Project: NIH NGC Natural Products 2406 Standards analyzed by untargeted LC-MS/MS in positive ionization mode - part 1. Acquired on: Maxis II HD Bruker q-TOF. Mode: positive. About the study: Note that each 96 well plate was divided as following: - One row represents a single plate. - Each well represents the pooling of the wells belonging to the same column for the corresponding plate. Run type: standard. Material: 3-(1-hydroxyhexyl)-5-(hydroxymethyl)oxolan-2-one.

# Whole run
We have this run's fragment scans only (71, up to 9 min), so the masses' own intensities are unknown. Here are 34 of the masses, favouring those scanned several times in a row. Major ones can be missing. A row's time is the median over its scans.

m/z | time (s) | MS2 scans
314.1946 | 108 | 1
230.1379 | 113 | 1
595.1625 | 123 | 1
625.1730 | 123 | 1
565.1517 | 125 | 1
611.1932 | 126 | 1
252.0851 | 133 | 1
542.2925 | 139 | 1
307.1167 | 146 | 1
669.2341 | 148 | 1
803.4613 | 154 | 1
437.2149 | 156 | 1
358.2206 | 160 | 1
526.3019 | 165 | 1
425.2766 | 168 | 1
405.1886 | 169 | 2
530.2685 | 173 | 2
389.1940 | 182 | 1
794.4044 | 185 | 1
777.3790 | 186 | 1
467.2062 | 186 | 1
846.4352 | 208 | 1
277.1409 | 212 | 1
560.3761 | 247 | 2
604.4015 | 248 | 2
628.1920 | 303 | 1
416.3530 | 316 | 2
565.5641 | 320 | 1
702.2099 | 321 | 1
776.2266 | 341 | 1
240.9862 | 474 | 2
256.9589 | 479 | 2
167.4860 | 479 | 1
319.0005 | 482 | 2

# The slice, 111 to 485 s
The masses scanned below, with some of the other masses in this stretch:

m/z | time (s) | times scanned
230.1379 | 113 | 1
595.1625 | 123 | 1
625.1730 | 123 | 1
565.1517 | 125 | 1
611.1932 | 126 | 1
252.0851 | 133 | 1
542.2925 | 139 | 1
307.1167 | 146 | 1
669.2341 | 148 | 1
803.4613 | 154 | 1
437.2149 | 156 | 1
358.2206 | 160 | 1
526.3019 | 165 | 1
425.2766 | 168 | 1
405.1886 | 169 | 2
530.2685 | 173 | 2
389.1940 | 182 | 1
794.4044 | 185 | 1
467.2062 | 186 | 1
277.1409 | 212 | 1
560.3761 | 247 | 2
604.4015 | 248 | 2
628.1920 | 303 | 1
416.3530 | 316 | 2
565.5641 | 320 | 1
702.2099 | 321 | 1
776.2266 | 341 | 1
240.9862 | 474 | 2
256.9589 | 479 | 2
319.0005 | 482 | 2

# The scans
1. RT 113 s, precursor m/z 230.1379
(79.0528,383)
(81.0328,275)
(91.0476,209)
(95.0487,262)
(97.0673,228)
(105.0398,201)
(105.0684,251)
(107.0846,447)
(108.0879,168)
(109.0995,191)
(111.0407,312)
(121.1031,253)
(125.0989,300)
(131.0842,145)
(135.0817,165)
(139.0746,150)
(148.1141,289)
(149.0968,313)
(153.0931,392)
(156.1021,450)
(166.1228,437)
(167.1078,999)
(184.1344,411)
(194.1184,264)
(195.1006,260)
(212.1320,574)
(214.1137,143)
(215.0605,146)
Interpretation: Ion formula C11H20NO4+; adduct and structure open.
Peak assignments: 79.0528 = C6H7+; 81.0328 = C5H5O+; 95.0487 = C6H7O+; 105.0684 = C8H9+; 107.0846 = C8H11+; 109.0995 = C8H13+; 121.1031 = C9H13+; 131.0842 = C10H11+; 135.0817 = C9H11O+; 139.0746 = C8H11O2+; 149.0968 = C10H13O+; 156.1021 = C8H14NO2+; 166.1228 = C10H16NO+; 167.1078 = C10H15O2+; 184.1344 = C10H18NO2+; 194.1184 = C11H16NO2+; 195.1006 = C11H15O3+

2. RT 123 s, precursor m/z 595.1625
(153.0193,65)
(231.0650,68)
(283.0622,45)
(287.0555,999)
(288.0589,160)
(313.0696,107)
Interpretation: Ion formula C27H31O15+; adduct and structure open.
Peak assignments: 153.0193 = C7H5O4+; 231.0650 = C13H11O4+; 283.0622 = C16H11O5+; 287.0555 = C15H11O6+; 313.0696 = C17H13O6+

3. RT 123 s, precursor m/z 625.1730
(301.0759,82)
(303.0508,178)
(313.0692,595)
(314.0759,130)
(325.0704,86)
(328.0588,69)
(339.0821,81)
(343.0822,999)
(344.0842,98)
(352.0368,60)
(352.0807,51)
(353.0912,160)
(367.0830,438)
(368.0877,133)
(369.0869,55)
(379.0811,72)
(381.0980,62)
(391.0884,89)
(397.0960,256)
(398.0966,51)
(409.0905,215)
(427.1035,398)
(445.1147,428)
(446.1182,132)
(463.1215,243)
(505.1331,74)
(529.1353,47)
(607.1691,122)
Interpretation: Ion formula C28H33O16+; adduct and structure open.
Peak assignments: 301.0759 = C9H17O11+; 303.0508 = C15H11O7+; 313.0692 = C17H13O6+; 325.0704 = C18H13O6+; 343.0822 = C18H15O7+; 353.0912 = C9H21O14+; 381.0980 = C21H17O7+; 391.0884 = C15H19O12+; 445.1147 = C22H21O10+; 463.1215 = C22H23O11+; 505.1331 = C24H25O12+; 529.1353 = C26H25O12+; 607.1691 = C28H31O15+

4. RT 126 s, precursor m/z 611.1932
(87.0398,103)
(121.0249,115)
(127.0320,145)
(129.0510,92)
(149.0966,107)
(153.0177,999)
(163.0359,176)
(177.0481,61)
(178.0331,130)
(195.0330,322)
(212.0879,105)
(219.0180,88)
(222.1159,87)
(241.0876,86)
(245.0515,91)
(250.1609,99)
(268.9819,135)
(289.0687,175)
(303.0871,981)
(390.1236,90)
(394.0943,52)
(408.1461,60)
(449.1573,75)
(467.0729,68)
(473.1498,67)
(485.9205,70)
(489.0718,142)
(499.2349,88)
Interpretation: [M+H]+ of C28H34O15; probably Hesperidin, COc1ccc(C2CC(=O)c3c(O)cc(OC4OC(COC5OC(C)C(O)C(O)C5O)C(O)C(O)C4O)cc3O2)cc1O or a near isomer. Likely class: Flavonoids.
Peak assignments: 149.0966 = C10H13O+; 153.0177 = C7H5O4+; 241.0876 = C15H13O3+; 245.0515 = C6H13O10+; 289.0687 = C15H13O6+; 303.0871 = C16H15O6+; 449.1573 = C26H25O7+
Possible structures for C28H34O15 [M+H]+ (probability): Hesperidin, COc1ccc(C2CC(=O)c3c(O)cc(OC4OC(COC5OC(C)C(O)C(O)C5O)C(O)C(O)C4O)cc3O2)cc1O, p=0.09; COc1cc(O)cc(C2CC(=O)c3c(O)cc(OC4OC(CO)C(O)C(O)C4OC4OC(C)C(O)C(O)C4O)cc3O2)c1, p=0.06; Neohesperidin, COc1ccc(C2CC(=O)c3c(O)cc(OC4OC(CO)C(O)C(O)C4OC4OC(C)C(O)C(O)C4O)cc3O2)cc1O, p=0.05; COc1cc(C2CC(=O)c3c(O)cc(OC4OC(CO)C(O)C(O)C4OC4OC(C)C(O)C(O)C4O)cc3O2)ccc1O, p=0.04; something else, p=0.76

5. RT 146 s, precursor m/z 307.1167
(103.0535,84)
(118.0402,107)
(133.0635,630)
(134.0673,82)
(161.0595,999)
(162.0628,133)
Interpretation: Tentative composition C16H19O6+.
Peak assignments: 103.0535 = C8H7+; 133.0635 = C9H9O+; 161.0595 = C10H9O2+
Possible structures (probability): COc1ccc(C=CC(=O)OC2COC3C(O)COC23)cc1 as [M+H]+, p=0.07; COc1ccc(C=CC(=O)OC2C(O)C(C)OC(O)C2O)cc1 as [M+H-H2O]+, p=0.05; COc1ccc(C=CC(=O)OC2C(O)OC(C)C(O)C2O)cc1 as [M+H-H2O]+, p=0.05; COc1ccc(C=CC(=O)OC2C(C)OC(O)C(O)C2O)cc1 as [M+H-H2O]+, p=0.05; something else, p=0.78

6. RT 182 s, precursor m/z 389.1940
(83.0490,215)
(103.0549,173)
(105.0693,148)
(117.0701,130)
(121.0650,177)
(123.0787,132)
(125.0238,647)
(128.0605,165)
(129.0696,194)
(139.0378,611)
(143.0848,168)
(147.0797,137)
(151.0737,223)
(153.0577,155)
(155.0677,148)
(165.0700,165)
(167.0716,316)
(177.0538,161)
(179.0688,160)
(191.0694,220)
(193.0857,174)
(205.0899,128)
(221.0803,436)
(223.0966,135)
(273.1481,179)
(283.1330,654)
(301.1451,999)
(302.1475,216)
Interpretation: Tentatively 7-desmethylcitreoviridin, COc1cc(=O)oc(C=CC=CC=CC=CC2(C)OC(C)C(C)(O)C2O)c1C or a related isomer (C22H28O6, [M+H]+). Likely class: Pyrans.
Peak assignments: 83.0490 = C5H7O+; 103.0549 = C8H7+; 105.0693 = C8H9+; 117.0701 = C9H9+; 121.0650 = C8H9O+; 123.0787 = C8H11O+; 125.0238 = C6H5O3+; 129.0696 = C10H9+; 139.0378 = C7H7O3+; 143.0848 = C11H11+; 147.0797 = C10H11O+; 151.0737 = C9H11O2+; 165.0700 = C13H9+; 167.0716 = C9H11O3+; 177.0538 = C10H9O3+; 179.0688 = C10H11O3+; 191.0694 = C11H11O3+; 193.0857 = C11H13O3+; 221.0803 = C12H13O4+; 223.0966 = C12H15O4+; 273.1481 = C17H21O3+; 283.1330 = C18H19O3+; 301.1451 = C18H21O4+
Possible structures for C22H28O6 [M+H]+ (probability): 7-desmethylcitreoviridin, COc1cc(=O)oc(C=CC=CC=CC=CC2(C)OC(C)C(C)(O)C2O)c1C, p=0.29; COc1cc(=O)oc(C=CC=CC=CC(C)=CC2(C)OCC(C)(O)C2O)c1C, p=0.06; something else, p=0.65

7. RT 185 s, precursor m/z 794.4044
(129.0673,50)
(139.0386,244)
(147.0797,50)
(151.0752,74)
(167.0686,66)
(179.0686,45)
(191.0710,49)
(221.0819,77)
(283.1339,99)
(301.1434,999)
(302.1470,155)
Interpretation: Comes out with scan 6, and together they fit one molecule, C22H28O6, as [M+H]+ there and [2M+NH4]+ here. The ion is then C44H60NO12+.
Peak assignments: 139.0386 = C7H7O3+; 147.0797 = C10H11O+; 151.0752 = C9H11O2+; 167.0686 = C9H11O3+; 179.0686 = C10H11O3+; 191.0710 = C11H11O3+; 221.0819 = C12H13O4+; 283.1339 = C18H19O3+; 301.1434 = C18H21O4+

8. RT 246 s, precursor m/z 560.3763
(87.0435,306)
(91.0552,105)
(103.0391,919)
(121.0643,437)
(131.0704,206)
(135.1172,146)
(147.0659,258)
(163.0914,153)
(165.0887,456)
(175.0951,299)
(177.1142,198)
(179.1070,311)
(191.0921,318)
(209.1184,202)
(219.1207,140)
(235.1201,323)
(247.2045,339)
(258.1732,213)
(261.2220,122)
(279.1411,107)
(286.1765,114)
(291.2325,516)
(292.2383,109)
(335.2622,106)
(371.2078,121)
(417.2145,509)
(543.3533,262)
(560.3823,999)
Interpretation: Ion formula C29H54NO9+; adduct and structure open.
Peak assignments: 87.0435 = C4H7O2+; 91.0552 = C7H7+; 103.0391 = C4H7O3+; 121.0643 = C8H9O+; 131.0704 = C6H11O3+; 135.1172 = C10H15+; 147.0659 = C6H11O4+; 175.0951 = C8H15O4+; 179.1070 = C11H15O2+; 191.0921 = C8H15O5+; 209.1184 = C12H17O3+; 219.1207 = C10H19O5+; 247.2045 = C17H27O+; 261.2220 = C18H29O+; 291.2325 = C19H31O2+; 371.2078 = C19H31O7+; 417.2145 = C20H33O9+; 543.3533 = C29H51O9+; 560.3823 = C29H54NO9+ precursor

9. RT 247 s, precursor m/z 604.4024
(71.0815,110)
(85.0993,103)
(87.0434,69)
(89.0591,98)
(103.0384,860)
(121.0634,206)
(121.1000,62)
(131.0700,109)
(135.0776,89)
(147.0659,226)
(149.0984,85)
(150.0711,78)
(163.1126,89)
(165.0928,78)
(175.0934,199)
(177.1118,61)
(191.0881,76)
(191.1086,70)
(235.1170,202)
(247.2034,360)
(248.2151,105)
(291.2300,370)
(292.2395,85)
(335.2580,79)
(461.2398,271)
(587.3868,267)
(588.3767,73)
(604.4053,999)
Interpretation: [M+NH4]+ of C31H54O10; best candidate, uncertain: CCCCCCCCCc1ccc(OCCOCCOCCOCCOCCOCCOCCOCC(=O)O)cc1.
Peak assignments: 85.0993 = C6H13+; 87.0434 = C4H7O2+; 89.0591 = C4H9O2+; 103.0384 = C4H7O3+; 121.0634 = C8H9O+; 121.1000 = C9H13+; 131.0700 = C6H11O3+; 147.0659 = C6H11O4+; 163.1126 = C11H15O+; 165.0928 = C10H13O2+; 177.1118 = C8H17O4+; 191.1086 = C12H15O2+; 235.1170 = C10H19O6+; 247.2034 = C17H27O+; 291.2300 = C19H31O2+; 335.2580 = C21H35O3+; 461.2398 = C22H37O10+; 588.3767 = C30H54NO10+; 604.4053 = C31H58NO10+ precursor
Possible structures for C31H54O10 [M+NH4]+ (probability): CCCCCCCCCc1ccc(OCCOCCOCCOCCOCCOCCOCCOCC(=O)O)cc1, p=0.55; CCC(C)CCC(CC)c1ccc(OCCOCCOCCOCCOCCOCCOCCOCC(=O)O)cc1, p=0.06; something else, p=0.39

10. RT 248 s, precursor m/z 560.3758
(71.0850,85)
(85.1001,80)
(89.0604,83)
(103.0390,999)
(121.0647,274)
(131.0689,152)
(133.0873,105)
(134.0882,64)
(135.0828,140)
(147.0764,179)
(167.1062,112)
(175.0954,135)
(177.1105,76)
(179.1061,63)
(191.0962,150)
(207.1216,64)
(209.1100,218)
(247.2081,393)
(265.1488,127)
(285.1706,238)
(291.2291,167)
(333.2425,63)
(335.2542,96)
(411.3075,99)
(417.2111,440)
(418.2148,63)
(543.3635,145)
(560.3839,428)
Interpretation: Tentatively CCCCCCCCCc1ccc(OCCOCCOCCOCCOCCOCCOCC(=O)O)cc1 or a related isomer (C29H50O9, [M+NH4]+).
Peak assignments: 71.0850 = C5H11+; 85.1001 = C6H13+; 89.0604 = C4H9O2+; 103.0390 = C4H7O3+; 121.0647 = C8H9O+; 131.0689 = C6H11O3+; 133.0873 = C6H13O3+; 167.1062 = C10H15O2+; 175.0954 = C8H15O4+; 177.1105 = C8H17O4+; 179.1061 = C11H15O2+; 207.1216 = C9H19O5+; 247.2081 = C17H27O+; 285.1706 = C15H25O5+; 291.2291 = C19H31O2+; 335.2542 = C21H35O3+; 411.3075 = C24H43O5+; 417.2111 = C20H33O9+; 560.3839 = C29H54NO9+ precursor
Possible structures for C29H50O9 [M+NH4]+ (probability): CCCCCCCCCc1ccc(OCCOCCOCCOCCOCCOCCOCC(=O)O)cc1, p=0.26; CCC(C)CCC(CC)c1ccc(OCCOCCOCCOCCOCCOCCOCC(=O)O)cc1, p=0.10; CCCCCCC(C)(C)c1ccc(OCCOCCOCCOCCOCCOCCOCC(=O)O)cc1 (in silico), p=0.03; something else, p=0.61

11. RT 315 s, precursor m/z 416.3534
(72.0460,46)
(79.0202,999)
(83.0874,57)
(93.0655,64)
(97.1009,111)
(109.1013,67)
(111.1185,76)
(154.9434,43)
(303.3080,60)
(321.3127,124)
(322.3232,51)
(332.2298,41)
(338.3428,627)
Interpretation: Tentative composition C27H46NO2+. This scan alone may not settle the call. Much of the strong signal is not assigned to this ion.

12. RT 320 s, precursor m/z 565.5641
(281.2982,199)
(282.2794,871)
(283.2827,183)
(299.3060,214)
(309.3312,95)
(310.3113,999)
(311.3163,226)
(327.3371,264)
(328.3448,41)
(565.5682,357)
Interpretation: [M+H]+ of C36H72N2O2; probably N-[2-(hexadecanoylamino)ethyl]octadecanamide, CCCCCCCCCCCCCCCCCC(=O)NCCNC(=O)CCCCCCCCCCCCCCC or a near isomer. Likely class: Fatty Acyls.
Peak assignments: 281.2982 = C18H37N2+; 282.2794 = C18H36NO+; 299.3060 = C18H39N2O+; 310.3113 = C20H40NO+; 327.3371 = C20H43N2O+; 565.5682 = C36H73N2O2+ precursor

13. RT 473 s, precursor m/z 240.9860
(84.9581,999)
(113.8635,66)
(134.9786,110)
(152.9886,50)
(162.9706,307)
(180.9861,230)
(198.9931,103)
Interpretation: Reads as inorganic or metal-containing ion.

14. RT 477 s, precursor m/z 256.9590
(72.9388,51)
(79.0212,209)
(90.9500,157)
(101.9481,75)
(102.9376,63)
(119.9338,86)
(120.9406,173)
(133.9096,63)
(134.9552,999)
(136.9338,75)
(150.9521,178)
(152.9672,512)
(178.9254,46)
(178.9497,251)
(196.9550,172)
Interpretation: Reads as inorganic or metal-containing ion.

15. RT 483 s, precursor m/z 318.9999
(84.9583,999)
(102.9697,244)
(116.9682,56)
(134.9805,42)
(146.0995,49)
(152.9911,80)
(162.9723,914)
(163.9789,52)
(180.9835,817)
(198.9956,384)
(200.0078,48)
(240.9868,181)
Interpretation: Reads as inorganic or metal-containing ion.

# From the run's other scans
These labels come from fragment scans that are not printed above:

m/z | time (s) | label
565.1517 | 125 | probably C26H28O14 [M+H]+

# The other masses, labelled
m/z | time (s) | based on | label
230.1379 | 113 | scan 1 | C11H20NO4+
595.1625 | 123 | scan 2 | C27H31O15+
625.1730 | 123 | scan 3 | C28H33O16+
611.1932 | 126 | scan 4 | likely Hesperidin or an isomer, C28H34O15 [M+H]+
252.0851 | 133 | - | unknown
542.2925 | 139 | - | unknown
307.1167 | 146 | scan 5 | tentatively C16H19O6+
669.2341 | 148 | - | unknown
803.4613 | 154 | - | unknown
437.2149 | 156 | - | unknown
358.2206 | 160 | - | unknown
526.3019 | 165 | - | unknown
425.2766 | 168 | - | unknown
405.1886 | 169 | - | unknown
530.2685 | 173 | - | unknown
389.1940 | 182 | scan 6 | tentatively 7-desmethylcitreoviridin or an isomer, C22H28O6 [M+H]+
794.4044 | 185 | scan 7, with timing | probably [2M+NH4]+ of the molecule that gives 389.1940 (tentatively 7-desmethylcitreoviridin or an isomer)
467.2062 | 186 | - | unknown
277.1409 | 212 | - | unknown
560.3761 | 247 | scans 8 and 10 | tentatively CCCCCCCCCc1ccc(OCCOCCOCCOCCOCCOCCOCC(=O)O)cc1 or an isomer, C29H50O9 [M+NH4]+, usually a lab contaminant
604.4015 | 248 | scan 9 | tentatively CCCCCCCCCc1ccc(OCCOCCOCCOCCOCCOCCOCCOCC(=O)O)cc1, C31H54O10 [M+NH4]+, usually a lab contaminant
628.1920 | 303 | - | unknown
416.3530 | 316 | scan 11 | tentatively C27H46NO2+ (the spectrum may be mixed)
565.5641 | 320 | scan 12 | likely N-[2-(hexadecanoylamino)ethyl]octadecanamide or an isomer, C36H72N2O2 [M+H]+, usually a lab contaminant
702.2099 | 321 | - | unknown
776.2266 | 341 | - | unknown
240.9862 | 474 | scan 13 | probably an inorganic or metal-containing ion
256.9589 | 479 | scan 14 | probably an inorganic or metal-containing ion
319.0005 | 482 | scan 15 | probably an inorganic or metal-containing ion

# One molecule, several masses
- At 182 s, 2 masses probably come from one molecule, tentatively 7-desmethylcitreoviridin or an isomer (C22H28O6): 389.1940 [M+H]+ and 794.4044 [2M+NH4]+.